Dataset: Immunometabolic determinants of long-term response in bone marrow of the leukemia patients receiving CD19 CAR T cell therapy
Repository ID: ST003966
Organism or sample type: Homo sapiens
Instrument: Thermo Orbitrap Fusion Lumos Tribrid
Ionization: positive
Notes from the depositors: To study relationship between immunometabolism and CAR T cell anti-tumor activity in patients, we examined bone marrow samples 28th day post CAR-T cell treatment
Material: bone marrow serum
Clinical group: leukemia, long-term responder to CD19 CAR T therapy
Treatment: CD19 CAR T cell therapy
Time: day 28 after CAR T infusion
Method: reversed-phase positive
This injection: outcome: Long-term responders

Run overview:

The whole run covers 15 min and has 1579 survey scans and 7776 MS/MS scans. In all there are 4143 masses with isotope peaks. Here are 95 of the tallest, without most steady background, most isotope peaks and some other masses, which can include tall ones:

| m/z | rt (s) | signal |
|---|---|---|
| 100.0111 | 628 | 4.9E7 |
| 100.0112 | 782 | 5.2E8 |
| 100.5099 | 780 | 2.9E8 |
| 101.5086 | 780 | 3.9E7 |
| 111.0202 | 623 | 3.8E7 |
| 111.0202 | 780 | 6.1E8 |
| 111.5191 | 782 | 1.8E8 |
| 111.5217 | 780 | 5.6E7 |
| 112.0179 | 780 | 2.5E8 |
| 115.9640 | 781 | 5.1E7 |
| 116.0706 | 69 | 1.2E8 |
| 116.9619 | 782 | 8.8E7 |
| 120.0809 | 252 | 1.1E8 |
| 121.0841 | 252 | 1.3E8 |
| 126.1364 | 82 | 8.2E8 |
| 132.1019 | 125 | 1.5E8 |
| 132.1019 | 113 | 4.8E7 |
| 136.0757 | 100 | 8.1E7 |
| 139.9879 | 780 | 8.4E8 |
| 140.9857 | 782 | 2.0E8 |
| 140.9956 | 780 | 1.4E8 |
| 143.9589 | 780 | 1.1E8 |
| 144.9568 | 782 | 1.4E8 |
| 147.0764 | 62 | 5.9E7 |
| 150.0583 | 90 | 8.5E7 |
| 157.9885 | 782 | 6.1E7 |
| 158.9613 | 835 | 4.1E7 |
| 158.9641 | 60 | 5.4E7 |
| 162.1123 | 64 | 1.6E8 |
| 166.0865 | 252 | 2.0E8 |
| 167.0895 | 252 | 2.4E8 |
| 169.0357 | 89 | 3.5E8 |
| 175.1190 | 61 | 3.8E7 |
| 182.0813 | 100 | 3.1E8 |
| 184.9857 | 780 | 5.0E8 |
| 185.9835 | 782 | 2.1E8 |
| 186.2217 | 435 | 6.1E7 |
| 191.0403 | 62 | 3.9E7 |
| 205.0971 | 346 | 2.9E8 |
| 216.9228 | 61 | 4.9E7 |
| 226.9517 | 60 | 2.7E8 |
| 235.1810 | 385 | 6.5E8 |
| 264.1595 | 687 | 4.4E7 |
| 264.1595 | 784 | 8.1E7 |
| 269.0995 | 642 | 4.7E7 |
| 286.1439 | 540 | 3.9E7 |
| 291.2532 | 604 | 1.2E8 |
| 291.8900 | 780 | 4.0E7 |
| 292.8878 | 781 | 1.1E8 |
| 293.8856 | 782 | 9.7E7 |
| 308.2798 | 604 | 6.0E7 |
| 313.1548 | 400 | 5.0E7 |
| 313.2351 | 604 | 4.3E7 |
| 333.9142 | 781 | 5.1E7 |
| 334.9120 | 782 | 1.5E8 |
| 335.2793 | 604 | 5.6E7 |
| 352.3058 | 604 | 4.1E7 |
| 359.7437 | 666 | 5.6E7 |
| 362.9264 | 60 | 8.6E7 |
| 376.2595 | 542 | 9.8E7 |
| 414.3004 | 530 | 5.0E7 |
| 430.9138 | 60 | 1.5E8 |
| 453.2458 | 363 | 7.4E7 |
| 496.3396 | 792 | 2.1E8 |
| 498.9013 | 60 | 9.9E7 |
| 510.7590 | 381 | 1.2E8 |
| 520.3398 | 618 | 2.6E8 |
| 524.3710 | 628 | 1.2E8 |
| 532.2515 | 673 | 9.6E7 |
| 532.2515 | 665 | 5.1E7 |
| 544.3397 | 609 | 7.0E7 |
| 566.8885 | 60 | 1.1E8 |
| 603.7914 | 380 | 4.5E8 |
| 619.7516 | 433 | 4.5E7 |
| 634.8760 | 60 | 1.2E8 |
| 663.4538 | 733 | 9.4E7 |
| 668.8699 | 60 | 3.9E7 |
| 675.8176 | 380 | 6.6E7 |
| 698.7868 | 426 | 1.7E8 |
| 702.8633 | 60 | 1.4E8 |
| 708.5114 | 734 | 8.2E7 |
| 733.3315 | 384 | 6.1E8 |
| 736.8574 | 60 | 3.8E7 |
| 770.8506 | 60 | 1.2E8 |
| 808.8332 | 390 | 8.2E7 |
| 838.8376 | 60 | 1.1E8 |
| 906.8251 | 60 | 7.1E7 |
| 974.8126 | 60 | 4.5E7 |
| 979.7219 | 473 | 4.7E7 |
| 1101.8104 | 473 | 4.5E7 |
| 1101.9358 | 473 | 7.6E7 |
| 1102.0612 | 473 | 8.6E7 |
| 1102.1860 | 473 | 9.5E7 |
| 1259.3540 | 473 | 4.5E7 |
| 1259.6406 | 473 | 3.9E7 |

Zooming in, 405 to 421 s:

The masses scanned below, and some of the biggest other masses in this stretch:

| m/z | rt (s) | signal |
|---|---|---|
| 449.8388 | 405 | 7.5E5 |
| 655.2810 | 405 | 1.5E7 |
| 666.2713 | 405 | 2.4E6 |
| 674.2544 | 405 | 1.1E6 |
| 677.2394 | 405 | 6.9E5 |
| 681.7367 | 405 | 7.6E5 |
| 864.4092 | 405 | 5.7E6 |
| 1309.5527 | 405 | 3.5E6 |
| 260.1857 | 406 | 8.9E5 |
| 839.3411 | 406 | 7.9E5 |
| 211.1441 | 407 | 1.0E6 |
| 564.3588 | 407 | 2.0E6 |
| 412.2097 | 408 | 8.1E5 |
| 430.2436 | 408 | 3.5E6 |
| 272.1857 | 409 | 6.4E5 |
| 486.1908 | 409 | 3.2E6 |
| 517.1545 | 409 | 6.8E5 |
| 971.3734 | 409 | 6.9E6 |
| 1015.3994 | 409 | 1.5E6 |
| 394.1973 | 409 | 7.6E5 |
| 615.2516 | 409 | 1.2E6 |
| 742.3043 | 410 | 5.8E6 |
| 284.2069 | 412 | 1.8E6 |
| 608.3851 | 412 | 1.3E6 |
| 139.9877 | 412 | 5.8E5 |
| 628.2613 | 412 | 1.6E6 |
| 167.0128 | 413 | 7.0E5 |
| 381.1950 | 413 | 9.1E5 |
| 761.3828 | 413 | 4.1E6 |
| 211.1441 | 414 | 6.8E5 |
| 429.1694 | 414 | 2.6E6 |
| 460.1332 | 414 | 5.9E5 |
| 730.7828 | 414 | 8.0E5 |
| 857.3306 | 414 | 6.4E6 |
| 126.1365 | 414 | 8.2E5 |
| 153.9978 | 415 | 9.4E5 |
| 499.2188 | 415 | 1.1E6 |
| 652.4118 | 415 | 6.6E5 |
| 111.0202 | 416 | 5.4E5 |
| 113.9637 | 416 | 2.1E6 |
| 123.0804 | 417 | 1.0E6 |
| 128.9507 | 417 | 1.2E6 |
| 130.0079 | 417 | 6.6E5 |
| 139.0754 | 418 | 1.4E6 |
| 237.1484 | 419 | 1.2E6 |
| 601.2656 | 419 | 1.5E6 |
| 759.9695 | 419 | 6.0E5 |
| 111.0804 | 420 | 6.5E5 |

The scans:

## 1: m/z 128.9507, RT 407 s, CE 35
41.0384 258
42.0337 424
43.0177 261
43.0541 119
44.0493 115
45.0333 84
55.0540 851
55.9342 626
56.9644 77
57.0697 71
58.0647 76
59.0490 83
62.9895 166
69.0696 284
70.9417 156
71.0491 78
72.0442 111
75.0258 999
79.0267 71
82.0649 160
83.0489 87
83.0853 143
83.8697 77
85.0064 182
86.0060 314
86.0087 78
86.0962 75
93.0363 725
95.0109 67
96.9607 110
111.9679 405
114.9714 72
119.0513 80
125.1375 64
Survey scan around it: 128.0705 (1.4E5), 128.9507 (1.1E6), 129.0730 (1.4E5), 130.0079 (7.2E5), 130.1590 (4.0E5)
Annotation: No formula scored well. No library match.

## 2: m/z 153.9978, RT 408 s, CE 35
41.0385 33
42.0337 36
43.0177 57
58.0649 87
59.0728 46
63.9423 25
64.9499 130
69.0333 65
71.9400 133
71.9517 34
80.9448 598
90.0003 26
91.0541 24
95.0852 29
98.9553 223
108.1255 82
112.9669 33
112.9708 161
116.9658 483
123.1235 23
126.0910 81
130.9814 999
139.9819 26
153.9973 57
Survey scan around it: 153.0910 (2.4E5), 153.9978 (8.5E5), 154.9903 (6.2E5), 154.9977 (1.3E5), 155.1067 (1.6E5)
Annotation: Likely inorganic or metal-containing ion.

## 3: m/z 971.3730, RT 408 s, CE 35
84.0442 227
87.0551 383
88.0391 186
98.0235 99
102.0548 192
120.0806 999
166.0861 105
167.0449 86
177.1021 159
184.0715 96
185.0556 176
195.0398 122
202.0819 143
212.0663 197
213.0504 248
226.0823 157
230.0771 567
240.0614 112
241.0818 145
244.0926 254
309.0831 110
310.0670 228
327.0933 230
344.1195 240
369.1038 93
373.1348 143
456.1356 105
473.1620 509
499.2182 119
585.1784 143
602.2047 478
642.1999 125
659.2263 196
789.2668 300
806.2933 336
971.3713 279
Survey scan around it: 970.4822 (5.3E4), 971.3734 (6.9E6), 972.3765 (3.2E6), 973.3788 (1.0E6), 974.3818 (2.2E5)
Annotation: [M+H]+ of C42H54N10O17; a weak lead is NC(=O)CC(N)C(=O)NC(CC(=O)O)C(=O)NC(CC(N)=O)C(=O)NC(CCC(=O)O)C(=O)NC(CCC(=O)O)C(=O)NCC(=O)NC(Cc1ccccc1)C(=O)NC(Cc1ccccc1)C(=O)O or something close to it.
Peak assignments:
m/z 971.3713 C42H55N10O17+ (precursor)
m/z 309.0831 C13H9N8O2+
m/z 202.0819 C7H12N3O4+
m/z 195.0398 C8H7N2O4+
m/z 184.0715 C7H10N3O3+
m/z 177.1021 C10H13N2O+
m/z 167.0449 C7H7N2O3+
m/z 166.0861 C9H12NO2+
m/z 120.0806 C8H10N+
m/z 102.0548 C4H8NO2+
m/z 98.0235 C4H4NO2+
m/z 88.0391 C3H6NO2+
m/z 87.0551 C3H7N2O+
m/z 84.0442 C4H6NO+

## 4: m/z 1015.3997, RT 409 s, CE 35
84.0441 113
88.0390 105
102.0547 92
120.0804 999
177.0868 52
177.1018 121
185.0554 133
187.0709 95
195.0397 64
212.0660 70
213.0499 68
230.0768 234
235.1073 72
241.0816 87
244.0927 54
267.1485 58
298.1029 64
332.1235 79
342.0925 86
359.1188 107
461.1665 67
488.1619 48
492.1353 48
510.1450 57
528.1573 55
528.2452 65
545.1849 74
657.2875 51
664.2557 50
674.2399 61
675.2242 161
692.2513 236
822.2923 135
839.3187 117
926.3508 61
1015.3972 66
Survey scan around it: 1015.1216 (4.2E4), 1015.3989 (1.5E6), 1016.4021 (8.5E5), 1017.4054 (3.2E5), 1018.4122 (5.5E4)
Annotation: Low-mass fragments fit 120.0804 C8H10N+, 102.0547 C4H8NO2+, 88.0390 C3H6NO2+, 84.0441 C4H6NO+. No formula scored well. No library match.

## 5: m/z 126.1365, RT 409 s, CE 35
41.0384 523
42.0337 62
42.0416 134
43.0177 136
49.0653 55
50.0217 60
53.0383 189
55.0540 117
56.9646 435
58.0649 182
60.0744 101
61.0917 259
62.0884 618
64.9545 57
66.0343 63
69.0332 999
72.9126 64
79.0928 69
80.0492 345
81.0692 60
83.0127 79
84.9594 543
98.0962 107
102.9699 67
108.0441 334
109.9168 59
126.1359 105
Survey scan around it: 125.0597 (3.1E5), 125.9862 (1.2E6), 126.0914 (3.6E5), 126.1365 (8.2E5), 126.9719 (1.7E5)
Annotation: No formula scored well. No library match. The spectrum may be mixed.

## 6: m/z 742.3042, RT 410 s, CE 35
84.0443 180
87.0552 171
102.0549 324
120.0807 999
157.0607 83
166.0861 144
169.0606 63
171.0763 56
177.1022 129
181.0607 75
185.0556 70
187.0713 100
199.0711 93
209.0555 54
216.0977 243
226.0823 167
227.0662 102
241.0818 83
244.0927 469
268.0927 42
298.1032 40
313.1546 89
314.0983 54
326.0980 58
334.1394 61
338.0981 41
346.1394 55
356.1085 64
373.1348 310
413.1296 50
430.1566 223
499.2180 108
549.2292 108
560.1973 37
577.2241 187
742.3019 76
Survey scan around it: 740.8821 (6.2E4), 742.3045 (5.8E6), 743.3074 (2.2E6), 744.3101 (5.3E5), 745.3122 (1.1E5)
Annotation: Likely NC(=O)CC(N)C(=O)NC(CCC(=O)O)C(=O)NC(CCC(=O)O)C(=O)NCC(=O)NC(Cc1ccccc1)C(=O)NC(Cc1ccccc1)C(=O)O or a close isomer (C34H43N7O12, [M+H]+). Class: Polypeptides.
Peak assignments:
m/z 742.3019 C34H44N7O12+ (precursor)
m/z 577.2241 C25H33N6O10+
m/z 549.2292 C24H33N6O9+
m/z 499.2180 C25H31N4O7+
m/z 413.1296 C16H21N4O9+
m/z 373.1348 C14H21N4O8+
m/z 313.1546 C18H21N2O3+
m/z 181.0607 C8H9N2O3+
m/z 177.1022 C10H13N2O+
m/z 171.0763 C7H11N2O3+
m/z 169.0606 C7H9N2O3+
m/z 166.0861 C9H12NO2+
m/z 157.0607 C6H9N2O3+
m/z 120.0807 C8H10N+
m/z 102.0549 C4H8NO2+
m/z 87.0552 C3H7N2O+
m/z 84.0443 C4H6NO+

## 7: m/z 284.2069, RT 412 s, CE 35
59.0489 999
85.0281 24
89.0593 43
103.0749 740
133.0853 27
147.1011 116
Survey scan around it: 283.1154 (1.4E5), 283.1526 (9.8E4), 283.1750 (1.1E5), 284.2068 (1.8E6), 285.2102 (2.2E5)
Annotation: [M+NH4]+ of C12H26O6, probably 2,5,8,11,14,17-Hexaoxaoctadecane, COCCOCCOCCOCCOCCOC. Class: Organooxygen compounds.
Peak assignments:
m/z 147.1011 C7H15O3+
m/z 103.0749 C5H11O2+
m/z 89.0593 C4H9O2+
m/z 59.0489 C3H7O+
Chance of each structure for C12H26O6 [M+NH4]+:
2,5,8,11,14,17-Hexaoxaoctadecane, COCCOCCOCCOCCOCCOC 72%
none of these 28%

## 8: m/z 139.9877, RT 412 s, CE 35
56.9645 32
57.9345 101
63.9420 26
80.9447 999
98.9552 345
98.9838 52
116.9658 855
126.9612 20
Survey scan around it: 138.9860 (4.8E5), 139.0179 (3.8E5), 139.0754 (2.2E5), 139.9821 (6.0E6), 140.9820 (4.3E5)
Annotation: Likely inorganic or metal-containing ion. The spectrum may be mixed.

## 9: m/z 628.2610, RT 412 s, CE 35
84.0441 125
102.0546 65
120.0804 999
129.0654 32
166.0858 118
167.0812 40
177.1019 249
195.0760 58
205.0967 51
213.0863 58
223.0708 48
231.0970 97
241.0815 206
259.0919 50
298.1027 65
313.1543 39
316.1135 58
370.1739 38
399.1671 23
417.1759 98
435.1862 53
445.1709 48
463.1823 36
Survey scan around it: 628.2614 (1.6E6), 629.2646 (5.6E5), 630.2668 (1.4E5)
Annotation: Likely NC(CCC(=O)O)C(=O)NC(CCC(=O)O)C(=O)NCC(=O)NC(Cc1ccccc1)C(=O)NC(Cc1ccccc1)C(=O)O or a close isomer (C30H37N5O10, [M+H]+). Class: Polypeptides.
Peak assignments:
m/z 445.1709 C21H25N4O7+
m/z 435.1862 C20H27N4O7+
m/z 417.1759 C20H25N4O6+
m/z 316.1135 C12H18N3O7+
m/z 298.1027 C12H16N3O6+
m/z 259.0919 C10H15N2O6+
m/z 241.0815 C10H13N2O5+
m/z 231.0970 C9H15N2O5+
m/z 223.0708 C10H11N2O4+
m/z 213.0863 C9H13N2O4+
m/z 205.0967 C11H13N2O2+
m/z 195.0760 C9H11N2O3+
m/z 177.1019 C10H13N2O+
m/z 167.0812 C8H11N2O2+
m/z 166.0858 C9H12NO2+
m/z 120.0804 C8H10N+
m/z 102.0546 C4H8NO2+
m/z 84.0441 C4H6NO+

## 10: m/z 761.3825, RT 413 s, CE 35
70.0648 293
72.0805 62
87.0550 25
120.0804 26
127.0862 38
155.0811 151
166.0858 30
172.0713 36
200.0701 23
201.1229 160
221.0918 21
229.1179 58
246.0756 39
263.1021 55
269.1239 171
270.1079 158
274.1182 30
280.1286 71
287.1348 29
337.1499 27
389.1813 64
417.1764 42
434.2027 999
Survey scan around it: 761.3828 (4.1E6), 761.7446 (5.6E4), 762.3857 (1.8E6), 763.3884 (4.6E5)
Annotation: Likely formula C35H52N8O11 ([M+H]+, ion C35H53N8O11+). Class: Carboxylic acids and derivatives.
Peak assignments:
m/z 434.2027 C20H28N5O6+
m/z 280.1286 C13H18N3O4+
m/z 270.1079 C11H16N3O5+
m/z 269.1239 C11H17N4O4+
m/z 263.1021 C13H15N2O4+
m/z 229.1179 C10H17N2O4+
m/z 201.1229 C9H17N2O3+
m/z 155.0811 C7H11N2O2+
m/z 72.0805 C4H10N+
m/z 70.0648 C4H8N+

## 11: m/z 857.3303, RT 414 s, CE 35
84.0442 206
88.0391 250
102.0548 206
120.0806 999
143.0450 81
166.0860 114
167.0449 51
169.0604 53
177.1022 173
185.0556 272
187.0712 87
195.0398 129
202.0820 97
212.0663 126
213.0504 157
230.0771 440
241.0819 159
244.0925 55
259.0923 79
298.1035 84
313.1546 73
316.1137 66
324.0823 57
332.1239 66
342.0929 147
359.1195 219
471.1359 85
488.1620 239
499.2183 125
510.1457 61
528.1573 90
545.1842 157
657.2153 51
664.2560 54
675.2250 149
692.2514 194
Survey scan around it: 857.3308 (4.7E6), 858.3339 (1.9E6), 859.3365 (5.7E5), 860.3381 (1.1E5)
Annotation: Likely formula C38H48N8O15 ([M+H]+, ion C38H49N8O15+).
Peak assignments:
m/z 664.2560 C28H38N7O12+
m/z 545.1842 C24H33O14+
m/z 510.1457 C20H24N5O11+
m/z 313.1546 C18H21N2O3+
m/z 298.1035 C13H12N7O2+
m/z 212.0663 C8H10N3O4+
m/z 202.0820 C7H12N3O4+
m/z 195.0398 C8H7N2O4+
m/z 177.1022 C10H13N2O+
m/z 169.0604 C7H9N2O3+
m/z 167.0449 C7H7N2O3+
m/z 166.0860 C9H12NO2+
m/z 143.0450 C5H7N2O3+
m/z 120.0806 C8H10N+
m/z 102.0548 C4H8NO2+
m/z 88.0391 C3H6NO2+
m/z 84.0442 C4H6NO+
Chance of each structure for C38H48N8O15 [M+H]+:
NC(=O)CC(NC(=O)C(N)CC(=O)O)C(=O)NC(CCC(=O)O)C(=O)NC(CCC(=O)O)C(=O)NCC(=O)NC(Cc1ccccc1)C(=O)NC(Cc1ccccc1)C(=O)O (in silico) 19%
none of these 81%

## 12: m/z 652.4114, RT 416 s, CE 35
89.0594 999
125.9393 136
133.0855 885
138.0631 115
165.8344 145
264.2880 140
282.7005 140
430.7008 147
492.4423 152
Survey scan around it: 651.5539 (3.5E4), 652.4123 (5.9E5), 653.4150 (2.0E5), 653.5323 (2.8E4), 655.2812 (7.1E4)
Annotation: [M+NH4]+ of C28H58O15, probably HO-PEG14-OH, OCCOCCOCCOCCOCCOCCOCCOCCOCCOCCOCCOCCOCCOCCO. Class: Organooxygen compounds.
Peak assignments:
m/z 133.0855 C6H13O3+
m/z 89.0594 C4H9O2+
Chance of each structure for C28H58O15 [M+NH4]+:
HO-PEG14-OH, OCCOCCOCCOCCOCCOCCOCCOCCOCCOCCOCCOCCOCCOCCO 79%
none of these 21%

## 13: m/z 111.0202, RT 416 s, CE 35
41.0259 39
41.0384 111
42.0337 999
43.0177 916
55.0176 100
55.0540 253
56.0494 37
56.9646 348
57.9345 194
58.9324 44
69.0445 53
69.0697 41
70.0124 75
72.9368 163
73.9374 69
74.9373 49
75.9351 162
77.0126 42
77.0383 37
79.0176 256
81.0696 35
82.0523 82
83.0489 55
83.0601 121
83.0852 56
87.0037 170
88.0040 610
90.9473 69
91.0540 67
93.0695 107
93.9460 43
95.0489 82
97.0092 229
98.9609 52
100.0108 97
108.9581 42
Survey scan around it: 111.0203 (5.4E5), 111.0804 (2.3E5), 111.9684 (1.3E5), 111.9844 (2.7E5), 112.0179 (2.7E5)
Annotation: Low-mass fragments fit 55.0176 C3H3O+, 43.0177 C2H3O+. No formula scored well. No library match. The spectrum may be mixed.

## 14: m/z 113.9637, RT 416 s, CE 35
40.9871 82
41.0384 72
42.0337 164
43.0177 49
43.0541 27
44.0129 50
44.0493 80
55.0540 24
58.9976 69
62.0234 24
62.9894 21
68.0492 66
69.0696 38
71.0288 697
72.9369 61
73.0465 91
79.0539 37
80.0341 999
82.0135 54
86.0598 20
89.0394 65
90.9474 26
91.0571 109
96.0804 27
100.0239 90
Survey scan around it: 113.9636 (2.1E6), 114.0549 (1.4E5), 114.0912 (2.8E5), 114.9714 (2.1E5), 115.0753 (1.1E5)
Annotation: No formula scored well. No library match.

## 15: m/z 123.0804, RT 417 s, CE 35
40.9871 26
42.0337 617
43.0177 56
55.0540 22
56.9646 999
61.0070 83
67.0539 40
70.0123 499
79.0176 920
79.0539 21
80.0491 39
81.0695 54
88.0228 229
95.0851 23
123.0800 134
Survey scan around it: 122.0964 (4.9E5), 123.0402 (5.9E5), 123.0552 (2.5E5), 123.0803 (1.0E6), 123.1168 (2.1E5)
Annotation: Likely formula C8H10O ([M+H]+, ion C8H11O+). Some main peaks are unassigned, so the spectrum may be mixed. The spectrum may be mixed.

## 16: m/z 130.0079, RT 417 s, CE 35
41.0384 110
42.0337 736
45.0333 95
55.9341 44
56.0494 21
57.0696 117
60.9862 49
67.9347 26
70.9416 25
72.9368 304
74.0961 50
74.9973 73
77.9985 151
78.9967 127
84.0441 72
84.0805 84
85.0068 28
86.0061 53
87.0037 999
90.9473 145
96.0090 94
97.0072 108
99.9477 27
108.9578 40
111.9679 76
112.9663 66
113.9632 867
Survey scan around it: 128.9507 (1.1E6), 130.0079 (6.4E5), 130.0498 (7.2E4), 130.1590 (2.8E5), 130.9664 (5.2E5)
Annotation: Low-mass fragments fit 42.0337 C2H4N+. No formula scored well. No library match.

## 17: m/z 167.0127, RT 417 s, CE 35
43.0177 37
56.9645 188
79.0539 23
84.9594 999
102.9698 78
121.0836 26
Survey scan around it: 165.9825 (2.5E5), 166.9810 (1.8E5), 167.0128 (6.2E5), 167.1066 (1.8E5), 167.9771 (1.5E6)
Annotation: Likely calcium adduct ion: CaC5H7N2O2+.

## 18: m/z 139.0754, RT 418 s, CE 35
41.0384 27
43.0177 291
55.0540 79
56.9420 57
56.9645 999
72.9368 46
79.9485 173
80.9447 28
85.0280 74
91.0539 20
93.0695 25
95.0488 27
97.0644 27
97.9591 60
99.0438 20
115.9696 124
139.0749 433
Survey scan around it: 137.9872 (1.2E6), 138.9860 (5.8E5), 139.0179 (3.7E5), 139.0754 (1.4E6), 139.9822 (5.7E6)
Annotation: Best ion formula, uncertain: C8H11O2+. The call may need more than this one scan. Some main peaks are unassigned, so the spectrum may be mixed.

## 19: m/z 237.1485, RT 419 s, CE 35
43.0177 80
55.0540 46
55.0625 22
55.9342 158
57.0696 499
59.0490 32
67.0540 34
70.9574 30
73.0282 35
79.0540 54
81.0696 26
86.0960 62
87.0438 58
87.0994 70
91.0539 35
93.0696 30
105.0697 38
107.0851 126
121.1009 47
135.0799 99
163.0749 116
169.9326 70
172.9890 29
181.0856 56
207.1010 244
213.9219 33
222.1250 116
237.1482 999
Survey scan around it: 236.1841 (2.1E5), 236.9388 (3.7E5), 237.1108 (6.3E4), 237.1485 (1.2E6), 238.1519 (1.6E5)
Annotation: Mass differences fit C4H8 to 181.0856. Low-mass fragments fit 135.0799 C9H11O+, 121.1009 C9H13+, 107.0851 C8H11+, 105.0697 C8H9+, 93.0696 C7H9+, 91.0539 C7H7+, 87.0438 C4H7O2+, 86.0960 C5H12N+, 81.0696 C6H9+, 79.0540 C6H7+, 73.0282 C3H5O2+, 67.0540 C5H7+, 59.0490 C3H7O+, 57.0696 C4H9+, 55.0540 C4H7+, 43.0177 C2H3O+. No formula scored well. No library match.

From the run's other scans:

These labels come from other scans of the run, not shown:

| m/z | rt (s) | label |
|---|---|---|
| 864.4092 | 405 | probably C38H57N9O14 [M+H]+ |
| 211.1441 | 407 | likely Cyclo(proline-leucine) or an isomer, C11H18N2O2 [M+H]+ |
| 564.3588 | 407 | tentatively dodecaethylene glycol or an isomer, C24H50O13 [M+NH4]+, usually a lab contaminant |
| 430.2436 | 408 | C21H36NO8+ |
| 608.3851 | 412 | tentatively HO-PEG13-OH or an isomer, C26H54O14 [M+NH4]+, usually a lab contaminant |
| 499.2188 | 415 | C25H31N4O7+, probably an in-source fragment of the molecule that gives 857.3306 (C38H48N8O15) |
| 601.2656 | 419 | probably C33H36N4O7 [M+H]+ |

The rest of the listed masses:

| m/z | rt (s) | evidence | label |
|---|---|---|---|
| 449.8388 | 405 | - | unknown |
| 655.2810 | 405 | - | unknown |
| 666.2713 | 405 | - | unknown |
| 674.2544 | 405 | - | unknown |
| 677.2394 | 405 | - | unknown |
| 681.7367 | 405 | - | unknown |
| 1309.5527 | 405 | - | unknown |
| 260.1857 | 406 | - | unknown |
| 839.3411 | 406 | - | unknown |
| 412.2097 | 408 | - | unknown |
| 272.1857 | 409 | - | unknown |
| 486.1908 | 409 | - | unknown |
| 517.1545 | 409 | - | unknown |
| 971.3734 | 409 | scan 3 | tentatively NC(=O)CC(N)C(=O)NC(CC(=O)O)C(=O)NC(CC(N)=O)C(=O)NC(CCC(=O)O)C(=O)NC(CCC(=O)O)C(=O)NCC(=O)NC(Cc1ccccc1)C(=O)NC(Cc1ccccc1)C(=O)O or an isomer, C42H54N10O17 [M+H]+ |
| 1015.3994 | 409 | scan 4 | unknown |
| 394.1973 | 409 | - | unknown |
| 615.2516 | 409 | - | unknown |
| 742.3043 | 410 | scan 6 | likely NC(=O)CC(N)C(=O)NC(CCC(=O)O)C(=O)NC(CCC(=O)O)C(=O)NCC(=O)NC(Cc1ccccc1)C(=O)NC(Cc1ccccc1)C(=O)O or an isomer, C34H43N7O12 [M+H]+ |
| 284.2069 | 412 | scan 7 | likely 2,5,8,11,14,17-Hexaoxaoctadecane, C12H26O6 [M+NH4]+, usually a lab contaminant |
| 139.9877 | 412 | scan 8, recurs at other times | probably an inorganic or metal-containing ion (perhaps background, or a peak's tail) |
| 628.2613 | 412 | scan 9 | likely NC(CCC(=O)O)C(=O)NC(CCC(=O)O)C(=O)NCC(=O)NC(Cc1ccccc1)C(=O)NC(Cc1ccccc1)C(=O)O or an isomer, C30H37N5O10 [M+H]+ |
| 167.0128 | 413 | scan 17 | probably a calcium adduct ion |
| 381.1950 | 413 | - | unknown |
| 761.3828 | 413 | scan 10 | probably C35H52N8O11 [M+H]+ |
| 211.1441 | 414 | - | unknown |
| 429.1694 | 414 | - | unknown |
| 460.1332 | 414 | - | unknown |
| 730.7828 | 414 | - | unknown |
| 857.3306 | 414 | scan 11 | probably C38H48N8O15 [M+H]+ |
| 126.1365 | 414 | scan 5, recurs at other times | unknown (perhaps background, or a peak's tail) |
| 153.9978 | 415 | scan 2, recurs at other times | probably an inorganic or metal-containing ion (perhaps background, or a peak's tail) |
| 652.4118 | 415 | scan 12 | likely HO-PEG14-OH, C28H58O15 [M+NH4]+, usually a lab contaminant |
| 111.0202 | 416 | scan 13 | unknown |
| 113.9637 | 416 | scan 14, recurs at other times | unknown (perhaps background, or a peak's tail) |
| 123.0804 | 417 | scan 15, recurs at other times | probably C8H10O [M+H]+ (the spectrum may be mixed) (perhaps background, or a peak's tail) |
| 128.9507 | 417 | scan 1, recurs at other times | unknown (perhaps background, or a peak's tail) |
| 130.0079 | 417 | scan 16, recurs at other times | unknown (perhaps background, or a peak's tail) |
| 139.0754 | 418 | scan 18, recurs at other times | tentatively C8H11O2+ (the spectrum may be mixed) (perhaps background, or a peak's tail) |
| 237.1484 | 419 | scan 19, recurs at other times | unknown (perhaps background, or a peak's tail) |
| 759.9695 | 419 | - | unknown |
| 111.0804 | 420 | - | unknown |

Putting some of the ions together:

- At 414 s, 2 masses probably come from one molecule, C38H48N8O15: 857.3306 [M+H]+ and 499.2188 fragment.